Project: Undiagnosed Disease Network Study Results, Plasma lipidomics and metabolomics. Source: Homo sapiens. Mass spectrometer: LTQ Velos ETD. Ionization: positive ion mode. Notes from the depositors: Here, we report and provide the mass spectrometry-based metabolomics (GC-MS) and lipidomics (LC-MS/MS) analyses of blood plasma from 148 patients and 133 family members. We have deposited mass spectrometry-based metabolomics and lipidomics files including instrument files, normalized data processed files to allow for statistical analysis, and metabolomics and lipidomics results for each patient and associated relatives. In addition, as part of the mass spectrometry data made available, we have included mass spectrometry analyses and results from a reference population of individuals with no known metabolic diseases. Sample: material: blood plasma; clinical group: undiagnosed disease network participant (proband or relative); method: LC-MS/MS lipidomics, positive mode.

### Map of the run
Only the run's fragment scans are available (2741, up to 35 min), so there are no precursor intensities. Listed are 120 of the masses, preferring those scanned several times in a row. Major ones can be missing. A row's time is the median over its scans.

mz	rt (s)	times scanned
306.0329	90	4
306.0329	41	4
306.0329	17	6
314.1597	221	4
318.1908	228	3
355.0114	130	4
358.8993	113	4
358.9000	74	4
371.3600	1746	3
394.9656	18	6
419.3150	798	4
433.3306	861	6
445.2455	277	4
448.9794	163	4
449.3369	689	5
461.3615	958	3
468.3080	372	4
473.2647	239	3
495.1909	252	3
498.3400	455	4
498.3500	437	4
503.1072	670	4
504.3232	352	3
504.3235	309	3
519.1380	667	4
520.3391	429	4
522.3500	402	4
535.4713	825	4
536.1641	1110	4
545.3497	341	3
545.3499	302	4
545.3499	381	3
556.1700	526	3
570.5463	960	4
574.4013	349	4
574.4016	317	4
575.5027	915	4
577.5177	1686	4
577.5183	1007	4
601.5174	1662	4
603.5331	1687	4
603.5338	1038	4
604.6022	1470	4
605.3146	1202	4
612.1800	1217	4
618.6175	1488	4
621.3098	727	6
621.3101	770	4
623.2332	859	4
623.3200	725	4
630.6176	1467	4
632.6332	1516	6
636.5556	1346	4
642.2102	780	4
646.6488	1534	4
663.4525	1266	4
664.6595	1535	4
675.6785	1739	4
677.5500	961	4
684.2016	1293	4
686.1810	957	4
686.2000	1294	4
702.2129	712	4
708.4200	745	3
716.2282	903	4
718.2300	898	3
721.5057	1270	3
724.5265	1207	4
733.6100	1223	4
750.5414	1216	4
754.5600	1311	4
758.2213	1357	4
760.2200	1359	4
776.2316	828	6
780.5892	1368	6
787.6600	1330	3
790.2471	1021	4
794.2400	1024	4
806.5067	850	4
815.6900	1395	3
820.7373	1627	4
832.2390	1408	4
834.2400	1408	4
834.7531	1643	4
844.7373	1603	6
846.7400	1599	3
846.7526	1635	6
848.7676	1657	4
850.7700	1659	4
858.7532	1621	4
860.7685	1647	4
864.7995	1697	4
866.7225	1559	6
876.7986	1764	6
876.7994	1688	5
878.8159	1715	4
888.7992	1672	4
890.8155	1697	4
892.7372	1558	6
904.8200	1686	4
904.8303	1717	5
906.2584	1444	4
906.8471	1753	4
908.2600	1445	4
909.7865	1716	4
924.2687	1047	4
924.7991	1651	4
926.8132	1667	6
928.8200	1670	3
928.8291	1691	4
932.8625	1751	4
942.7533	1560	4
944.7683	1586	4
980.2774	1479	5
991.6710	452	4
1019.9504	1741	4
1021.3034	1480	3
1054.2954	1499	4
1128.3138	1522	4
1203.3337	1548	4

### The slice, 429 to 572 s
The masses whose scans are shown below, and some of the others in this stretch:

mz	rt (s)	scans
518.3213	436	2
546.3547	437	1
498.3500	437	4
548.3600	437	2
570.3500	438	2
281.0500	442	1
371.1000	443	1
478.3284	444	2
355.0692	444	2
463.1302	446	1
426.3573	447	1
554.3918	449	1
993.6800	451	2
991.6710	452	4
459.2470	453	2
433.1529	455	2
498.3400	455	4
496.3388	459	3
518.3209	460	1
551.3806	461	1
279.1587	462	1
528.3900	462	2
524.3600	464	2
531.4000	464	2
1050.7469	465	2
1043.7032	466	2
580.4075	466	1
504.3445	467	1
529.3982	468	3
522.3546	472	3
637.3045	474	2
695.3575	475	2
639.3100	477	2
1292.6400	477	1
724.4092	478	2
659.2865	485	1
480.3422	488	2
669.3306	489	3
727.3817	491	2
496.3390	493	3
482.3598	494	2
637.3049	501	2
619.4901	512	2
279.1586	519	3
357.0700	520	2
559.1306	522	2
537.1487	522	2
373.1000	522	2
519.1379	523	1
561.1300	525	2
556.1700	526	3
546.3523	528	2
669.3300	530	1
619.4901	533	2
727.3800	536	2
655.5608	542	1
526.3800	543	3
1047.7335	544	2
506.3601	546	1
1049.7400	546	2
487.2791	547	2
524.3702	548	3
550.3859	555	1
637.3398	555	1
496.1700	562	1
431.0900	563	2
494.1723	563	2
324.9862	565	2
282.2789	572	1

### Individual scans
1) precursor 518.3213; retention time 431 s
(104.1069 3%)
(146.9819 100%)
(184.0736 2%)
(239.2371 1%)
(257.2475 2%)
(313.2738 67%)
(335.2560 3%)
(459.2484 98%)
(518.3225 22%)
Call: Tentatively the lipid LPC 16:0 (C24H50NO7P, [M+Na]+).
Peaks:
- 146.9819: C2H5NaO4P+
- 313.2738: C19H37O3+
- 459.2484: C21H41NaO7P+ (C3H9N lost)
- 518.3225: C24H50NNaO7P+ (precursor)

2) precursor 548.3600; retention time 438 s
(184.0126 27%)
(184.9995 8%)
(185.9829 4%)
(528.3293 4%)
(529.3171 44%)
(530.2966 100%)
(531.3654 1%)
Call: Best ion formula, uncertain: C28H53NO7P+. The selected precursor is its M+2 isotope peak.

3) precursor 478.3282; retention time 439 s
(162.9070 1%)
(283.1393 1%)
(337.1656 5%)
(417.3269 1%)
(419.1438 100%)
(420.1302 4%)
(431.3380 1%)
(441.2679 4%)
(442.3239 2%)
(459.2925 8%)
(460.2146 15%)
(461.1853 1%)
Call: Best ion formula, uncertain: C24H49NO6P+. Much of the strong signal is not assigned to this ion.

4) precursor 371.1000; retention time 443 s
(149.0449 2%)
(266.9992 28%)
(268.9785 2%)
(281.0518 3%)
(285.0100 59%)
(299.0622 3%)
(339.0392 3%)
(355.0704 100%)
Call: Likely siloxane background ion. This scan alone may not settle the call.

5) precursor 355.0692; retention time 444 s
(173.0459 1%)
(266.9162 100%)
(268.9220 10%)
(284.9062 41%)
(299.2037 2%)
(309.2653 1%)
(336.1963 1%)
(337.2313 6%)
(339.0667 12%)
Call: Likely siloxane background ion. This scan alone may not settle the call.

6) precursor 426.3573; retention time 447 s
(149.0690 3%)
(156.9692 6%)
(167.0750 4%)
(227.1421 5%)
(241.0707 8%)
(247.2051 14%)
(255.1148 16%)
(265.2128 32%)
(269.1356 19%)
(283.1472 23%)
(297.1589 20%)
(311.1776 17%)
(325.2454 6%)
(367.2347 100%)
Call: Best ion formula, uncertain: C25H48NO4+. Much of the strong signal is not assigned to this ion.

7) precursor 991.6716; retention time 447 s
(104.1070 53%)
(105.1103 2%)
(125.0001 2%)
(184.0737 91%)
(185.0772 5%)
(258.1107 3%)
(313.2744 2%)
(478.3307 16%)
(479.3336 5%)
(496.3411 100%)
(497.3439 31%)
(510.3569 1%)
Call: Composition C48H101N2O14P2+; not identified further.
Peaks:
- 104.1070: C5H14NO+
- 184.0737: C5H15NO4P+

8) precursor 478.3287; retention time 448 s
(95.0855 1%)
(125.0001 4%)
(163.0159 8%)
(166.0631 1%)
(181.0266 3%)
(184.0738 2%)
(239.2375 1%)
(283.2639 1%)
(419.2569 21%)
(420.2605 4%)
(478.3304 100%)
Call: Composition C24H49NO6P+; not identified further. Class: Glycerophospholipids.
Peaks:
- 125.0001: C2H6O4P+
- 163.0159: C5H8O4P+
- 181.0266: C5H10O5P+
- 184.0738: C5H15NO4P+
- 239.2375: C16H31O+
- 283.2639: C18H35O2+ (C6H14NO4P lost)
- 419.2569: C21H40O6P+ (C3H9N lost)
- 478.3304: C24H49NO6P+ (precursor)

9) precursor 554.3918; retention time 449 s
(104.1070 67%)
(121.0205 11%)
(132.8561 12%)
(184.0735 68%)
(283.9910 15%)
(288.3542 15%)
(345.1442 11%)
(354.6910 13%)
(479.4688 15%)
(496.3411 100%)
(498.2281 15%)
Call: Best ion formula, uncertain: C26H57N3O7P+. This scan alone may not settle the call.
Peaks:
- 104.1070: C5H14NO+
- 184.0735: C5H15NO4P+
- 496.3411: C24H51NO7P+ (C2H6N2 lost)

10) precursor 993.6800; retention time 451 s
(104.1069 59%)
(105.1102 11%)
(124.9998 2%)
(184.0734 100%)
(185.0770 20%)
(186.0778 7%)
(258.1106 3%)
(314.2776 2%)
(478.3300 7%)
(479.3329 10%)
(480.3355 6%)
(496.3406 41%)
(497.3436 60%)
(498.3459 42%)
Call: Best ion formula, uncertain: C48H101N2O14P2+. The selected precursor is its M+2 isotope peak.

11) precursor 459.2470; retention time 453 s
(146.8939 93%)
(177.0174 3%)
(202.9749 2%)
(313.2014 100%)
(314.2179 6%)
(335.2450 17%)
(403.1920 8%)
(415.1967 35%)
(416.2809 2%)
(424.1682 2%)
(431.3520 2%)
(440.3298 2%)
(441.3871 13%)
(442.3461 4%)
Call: Best ion formula, uncertain: C21H41NaO7P+. This scan alone may not settle the call.

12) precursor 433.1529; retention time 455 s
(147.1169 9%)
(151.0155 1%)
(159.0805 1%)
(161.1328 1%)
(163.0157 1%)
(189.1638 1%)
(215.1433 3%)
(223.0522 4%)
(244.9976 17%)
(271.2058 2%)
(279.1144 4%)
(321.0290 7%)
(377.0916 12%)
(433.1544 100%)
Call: Mass differences fit C4H8 to 377.0916. Small ions: 161.1328 C12H17+, 147.1169 C11H15+. Formula candidates: C19H31O7P2+ 0.41; C24H27NaO4P+ 0.11.

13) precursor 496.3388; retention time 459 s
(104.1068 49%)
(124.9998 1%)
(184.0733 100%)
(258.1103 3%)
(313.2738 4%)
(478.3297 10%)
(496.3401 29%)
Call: lysophosphatidylcholine; LPC 16:0; C24H50NO7P; [M+H]+.
Peaks:
- 104.1068: C5H14NO+
- 184.0733: C5H15NO4P+
- 478.3297: C24H49NO6P+ (H2O lost)
- 496.3401: C24H51NO7P+ (precursor)

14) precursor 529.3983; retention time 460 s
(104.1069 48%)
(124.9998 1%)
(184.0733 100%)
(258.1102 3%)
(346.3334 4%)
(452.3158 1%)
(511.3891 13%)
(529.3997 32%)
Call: Mass differences fit H2O to 511.3891. Small ions: 104.1069 C5H14NO+. Possible markers: 104.1069 (choline). Formula candidates: C25H58N2O7P+ 0.19.

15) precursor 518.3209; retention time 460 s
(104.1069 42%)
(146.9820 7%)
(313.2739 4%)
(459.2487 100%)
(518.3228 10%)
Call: Elutes with scan 13, and together they fit one molecule, C24H50NO7P, as [M+H]+ there and [M+Na]+ here. Probably LPC 16:0, C24H50NO7P, as [M+Na]+.
Peaks:
- 104.1069: C5H14NO+
- 146.9820: C2H5NaO4P+
- 313.2739: C19H37O3+
- 459.2487: C21H41NaO7P+ (C3H9N lost)
- 518.3228: C24H50NNaO7P+ (precursor)

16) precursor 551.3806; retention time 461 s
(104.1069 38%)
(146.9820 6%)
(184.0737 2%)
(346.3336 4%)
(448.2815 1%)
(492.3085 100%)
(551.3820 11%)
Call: Mass differences fit C3H9N to 492.3085. Small ions: 104.1069 C5H14NO+. Possible markers: 104.1069 (choline).

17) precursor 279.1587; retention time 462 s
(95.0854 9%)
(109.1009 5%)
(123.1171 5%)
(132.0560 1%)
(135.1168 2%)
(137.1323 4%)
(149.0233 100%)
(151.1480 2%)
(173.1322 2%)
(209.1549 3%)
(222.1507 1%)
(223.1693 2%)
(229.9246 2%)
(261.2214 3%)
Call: Tentatively Dibutyl phthalate, CCCCOC(=O)c1ccccc1C(=O)OCCCC or a related isomer (C16H22O4, [M+H]+). Class: Benzene and substituted derivatives.
Peaks:
- 95.0854: C7H11+ (C9H12O4 lost)
- 109.1009: C8H13+ (C8H10O4 lost)
- 123.1171: C9H15+ (C7H8O4 lost)
- 137.1323: C10H17+ (C6H6O4 lost)
- 149.0233: C8H5O3+ (C8H18O lost)

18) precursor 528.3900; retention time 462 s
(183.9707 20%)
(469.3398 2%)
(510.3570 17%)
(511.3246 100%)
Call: Best ion formula, uncertain: C29H54NO7+. This scan alone may not settle the call. Much of the strong signal is not assigned to this ion.

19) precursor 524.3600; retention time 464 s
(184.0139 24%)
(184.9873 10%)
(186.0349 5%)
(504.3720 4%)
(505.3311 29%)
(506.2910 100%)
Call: Best ion formula, uncertain: C26H53NO7P+. The selected precursor is its M+2 isotope peak.

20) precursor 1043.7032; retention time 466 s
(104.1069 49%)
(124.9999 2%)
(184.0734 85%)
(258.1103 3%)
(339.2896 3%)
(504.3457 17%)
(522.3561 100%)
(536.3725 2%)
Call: Composition C52H105N2O14P2+; not identified further. Class: Glycerophospholipids.
Peaks:
- 104.1069: C5H14NO+
- 184.0734: C5H15NO4P+

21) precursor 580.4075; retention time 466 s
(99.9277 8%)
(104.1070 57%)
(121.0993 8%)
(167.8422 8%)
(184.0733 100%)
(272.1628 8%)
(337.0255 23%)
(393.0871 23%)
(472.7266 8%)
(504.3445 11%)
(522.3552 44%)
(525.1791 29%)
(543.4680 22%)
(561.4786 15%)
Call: Best ion formula, uncertain: C28H59N3O7P+. This scan alone may not settle the call.
Peaks:
- 104.1070: C5H14NO+
- 184.0733: C5H15NO4P+
- 272.1628: C10H27NO5P+
- 504.3445: C26H51NO6P+ (C2H8N2O lost)
- 522.3552: C26H53NO7P+ (C2H6N2 lost)

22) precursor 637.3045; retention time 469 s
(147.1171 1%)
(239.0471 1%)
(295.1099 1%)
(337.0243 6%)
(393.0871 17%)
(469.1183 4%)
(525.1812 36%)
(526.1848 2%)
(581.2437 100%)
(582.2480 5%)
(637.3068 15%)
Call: Best ion formula, uncertain: C33H51O8P2+. Another ion of the same compound would help confirm this.
Peaks:
- 337.0243: C11H15O8P2+
- 393.0871: C15H23O8P2+
- 469.1183: C21H27O8P2+ (C12H24 lost)
- 525.1812: C25H35O8P2+ (C8H16 lost)
- 581.2437: C29H43O8P2+ (C4H8 lost)
- 637.3068: C33H51O8P2+ (precursor)

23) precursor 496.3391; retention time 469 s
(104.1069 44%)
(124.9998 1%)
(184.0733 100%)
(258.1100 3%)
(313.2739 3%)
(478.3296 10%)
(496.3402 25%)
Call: [M+H]+ of LPC 16:0, C24H50NO7P (rule-based lipid annotation). The spectrum gives chain length, not branching or attachment site.
Peaks:
- 104.1069: C5H14NO+
- 184.0733: C5H15NO4P+
- 478.3296: C24H49NO6P+ (H2O lost)
- 496.3402: C24H51NO7P+ (precursor)

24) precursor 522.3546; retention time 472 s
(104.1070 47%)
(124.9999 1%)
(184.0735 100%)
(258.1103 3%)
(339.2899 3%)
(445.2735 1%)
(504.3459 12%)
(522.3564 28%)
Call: lysophosphatidylcholine; LPC 18:1; C26H52NO7P; [M+H]+.
Peaks:
- 104.1070: C5H14NO+
- 184.0735: C5H15NO4P+
- 504.3459: C26H51NO6P+ (H2O lost)
- 522.3564: C26H53NO7P+ (precursor)

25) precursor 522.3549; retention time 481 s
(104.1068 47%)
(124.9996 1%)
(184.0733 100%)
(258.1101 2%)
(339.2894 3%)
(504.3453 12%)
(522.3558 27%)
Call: lysophosphatidylcholine; LPC 18:1; C26H52NO7P; [M+H]+.
Peaks:
- 104.1068: C5H14NO+
- 184.0733: C5H15NO4P+
- 504.3453: C26H51NO6P+ (H2O lost)
- 522.3558: C26H53NO7P+ (precursor)

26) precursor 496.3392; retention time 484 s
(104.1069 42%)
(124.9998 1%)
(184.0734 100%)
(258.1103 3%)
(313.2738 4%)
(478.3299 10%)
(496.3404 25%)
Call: Level 3: LPC 16:0 | C24H50NO7P | [M+H]+.
Peaks:
- 104.1069: C5H14NO+
- 184.0734: C5H15NO4P+
- 478.3299: C24H49NO6P+ (H2O lost)
- 496.3404: C24H51NO7P+ (precursor)

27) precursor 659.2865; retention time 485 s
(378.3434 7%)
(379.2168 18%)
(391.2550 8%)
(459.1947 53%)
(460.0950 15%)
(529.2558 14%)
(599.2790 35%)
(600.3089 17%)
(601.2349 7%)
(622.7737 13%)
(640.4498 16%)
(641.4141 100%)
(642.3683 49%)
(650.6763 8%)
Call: Best ion formula, uncertain: C33H50NaO8P2+. Another ion of the same compound would help confirm this.

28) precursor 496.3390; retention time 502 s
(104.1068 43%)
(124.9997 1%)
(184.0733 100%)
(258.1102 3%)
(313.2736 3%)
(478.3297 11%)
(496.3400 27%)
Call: LPC 16:0, C24H50NO7P, [M+H]+; lysophosphatidylcholine by its class-specific fragments. The spectrum gives chain length, not branching or attachment site.
Peaks:
- 104.1068: C5H14NO+
- 184.0733: C5H15NO4P+
- 478.3297: C24H49NO6P+ (H2O lost)
- 496.3400: C24H51NO7P+ (precursor)

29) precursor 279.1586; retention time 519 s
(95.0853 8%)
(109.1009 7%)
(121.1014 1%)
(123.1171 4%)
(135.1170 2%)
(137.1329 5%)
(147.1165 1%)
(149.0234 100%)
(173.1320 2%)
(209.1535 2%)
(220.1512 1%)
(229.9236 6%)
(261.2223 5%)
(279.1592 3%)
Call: Formula C16H22O4, ion [M+H]+. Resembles Dibutyl phthalate (CCCCOC(=O)c1ccccc1C(=O)OCCCC) but not peak for peak; possibly an isomer. (Benzenoids > Benzene and substituted derivatives).
Peaks:
- 95.0853: C7H11+ (C9H12O4 lost)
- 109.1009: C8H13+ (C8H10O4 lost)
- 121.1014: C9H13+ (C7H10O4 lost)
- 123.1171: C9H15+ (C7H8O4 lost)
- 135.1170: C10H15+ (C6H8O4 lost)
- 137.1329: C10H17+ (C6H6O4 lost)
- 147.1165: C11H15+ (C5H8O4 lost)
- 149.0234: C8H5O3+ (C8H18O lost)
- 279.1592: C16H23O4+ (precursor)

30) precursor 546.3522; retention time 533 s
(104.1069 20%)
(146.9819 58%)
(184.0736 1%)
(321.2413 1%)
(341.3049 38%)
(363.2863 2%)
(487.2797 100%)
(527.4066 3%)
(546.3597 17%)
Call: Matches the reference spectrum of LPC 18:0: C26H54NO7P, ion [M+Na]+. Compound class: lysophosphatidylcholine.
Peaks:
- 104.1069: C5H14NO+
- 146.9819: C2H5NaO4P+
- 341.3049: C21H41O3+
- 487.2797: C23H45NaO7P+ (C3H9N lost)

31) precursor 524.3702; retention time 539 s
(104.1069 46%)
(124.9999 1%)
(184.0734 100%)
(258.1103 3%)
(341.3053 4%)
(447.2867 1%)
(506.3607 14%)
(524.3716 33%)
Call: Level 3: LPC 18:0 | C26H54NO7P | [M+H]+.
Peaks:
- 104.1069: C5H14NO+
- 184.0734: C5H15NO4P+
- 506.3607: C26H53NO6P+ (H2O lost)
- 524.3716: C26H55NO7P+ (precursor)

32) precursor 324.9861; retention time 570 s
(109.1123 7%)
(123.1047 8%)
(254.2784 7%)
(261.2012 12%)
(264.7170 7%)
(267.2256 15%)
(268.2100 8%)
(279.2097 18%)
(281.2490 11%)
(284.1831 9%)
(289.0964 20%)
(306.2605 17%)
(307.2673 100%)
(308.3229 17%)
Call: Not annotated.

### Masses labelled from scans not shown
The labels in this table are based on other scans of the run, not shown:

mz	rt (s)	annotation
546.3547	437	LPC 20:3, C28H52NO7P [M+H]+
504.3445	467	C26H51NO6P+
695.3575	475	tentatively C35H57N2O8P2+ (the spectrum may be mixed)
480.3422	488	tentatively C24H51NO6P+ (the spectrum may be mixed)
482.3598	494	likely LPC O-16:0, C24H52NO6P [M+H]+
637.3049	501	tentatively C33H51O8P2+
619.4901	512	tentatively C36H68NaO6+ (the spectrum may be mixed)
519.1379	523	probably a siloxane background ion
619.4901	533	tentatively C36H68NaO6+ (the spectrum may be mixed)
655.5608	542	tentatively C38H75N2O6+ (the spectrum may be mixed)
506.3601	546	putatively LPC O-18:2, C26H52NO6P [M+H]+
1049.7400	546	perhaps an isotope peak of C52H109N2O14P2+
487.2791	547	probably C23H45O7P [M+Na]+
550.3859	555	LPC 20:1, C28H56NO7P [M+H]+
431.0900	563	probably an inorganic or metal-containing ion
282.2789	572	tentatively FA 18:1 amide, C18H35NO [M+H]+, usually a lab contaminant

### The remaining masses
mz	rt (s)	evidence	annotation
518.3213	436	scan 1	tentatively LPC 16:0, C24H50NO7P [M+Na]+
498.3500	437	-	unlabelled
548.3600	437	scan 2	perhaps an isotope peak of C28H53NO7P+
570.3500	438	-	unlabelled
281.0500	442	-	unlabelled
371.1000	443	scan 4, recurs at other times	probably a siloxane background ion (perhaps background, or a peak's tail)
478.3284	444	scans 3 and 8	tentatively C24H49NO6P+ (the spectrum may be mixed)
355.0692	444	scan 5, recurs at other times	probably a siloxane background ion (perhaps background, or a peak's tail)
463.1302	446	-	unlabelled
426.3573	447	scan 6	tentatively C25H48NO4+ (the spectrum may be mixed)
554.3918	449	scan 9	tentatively C26H57N3O7P+
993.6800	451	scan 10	perhaps an isotope peak of C48H101N2O14P2+
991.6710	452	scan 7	C48H101N2O14P2+
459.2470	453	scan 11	tentatively C21H41NaO7P+
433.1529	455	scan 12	unlabelled
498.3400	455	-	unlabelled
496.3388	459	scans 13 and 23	LPC 16:0, C24H50NO7P [M+H]+
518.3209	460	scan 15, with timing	probably [M+Na]+ of the molecule that gives 496.3388 (LPC 16:0)
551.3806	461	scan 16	unlabelled
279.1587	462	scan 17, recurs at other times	tentatively Dibutyl phthalate or an isomer, C16H22O4 [M+H]+, usually a lab contaminant (perhaps background, or a peak's tail)
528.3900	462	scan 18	tentatively C29H54NO7+ (the spectrum may be mixed)
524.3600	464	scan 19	perhaps an isotope peak of C26H53NO7P+
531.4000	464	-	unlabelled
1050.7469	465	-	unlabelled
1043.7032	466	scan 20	C52H105N2O14P2+
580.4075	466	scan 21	tentatively C28H59N3O7P+
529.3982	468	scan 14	unlabelled
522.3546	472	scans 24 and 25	LPC 18:1, C26H52NO7P [M+H]+
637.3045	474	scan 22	tentatively C33H51O8P2+
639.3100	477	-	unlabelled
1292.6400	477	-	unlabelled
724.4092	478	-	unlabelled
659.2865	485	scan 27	tentatively C33H50NaO8P2+
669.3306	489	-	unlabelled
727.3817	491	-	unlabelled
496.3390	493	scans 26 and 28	LPC 16:0, C24H50NO7P [M+H]+
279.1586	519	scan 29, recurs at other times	tentatively Dibutyl phthalate or an isomer, C16H22O4 [M+H]+, usually a lab contaminant (perhaps background, or a peak's tail)
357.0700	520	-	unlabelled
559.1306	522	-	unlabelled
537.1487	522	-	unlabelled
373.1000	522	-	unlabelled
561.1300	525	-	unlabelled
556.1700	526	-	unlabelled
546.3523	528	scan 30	putatively LPC 18:0, C26H54NO7P [M+Na]+
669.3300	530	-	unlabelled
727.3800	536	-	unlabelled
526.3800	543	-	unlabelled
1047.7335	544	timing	probably [2M+H]+ of the molecule that gives 524.3702 (LPC 18:0)
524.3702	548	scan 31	LPC 18:0, C26H54NO7P [M+H]+
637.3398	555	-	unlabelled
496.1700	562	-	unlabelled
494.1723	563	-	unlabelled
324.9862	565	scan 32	unlabelled

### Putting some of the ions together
- At 459 s, 2 masses probably come from one molecule, LPC 16:0 (C24H50NO7P): 496.3388 [M+H]+ and 518.3209 [M+Na]+.
- At 548 s, 2 masses probably come from one molecule, LPC 18:0 (C26H54NO7P): 524.3702 [M+H]+ and 1047.7335 [2M+H]+.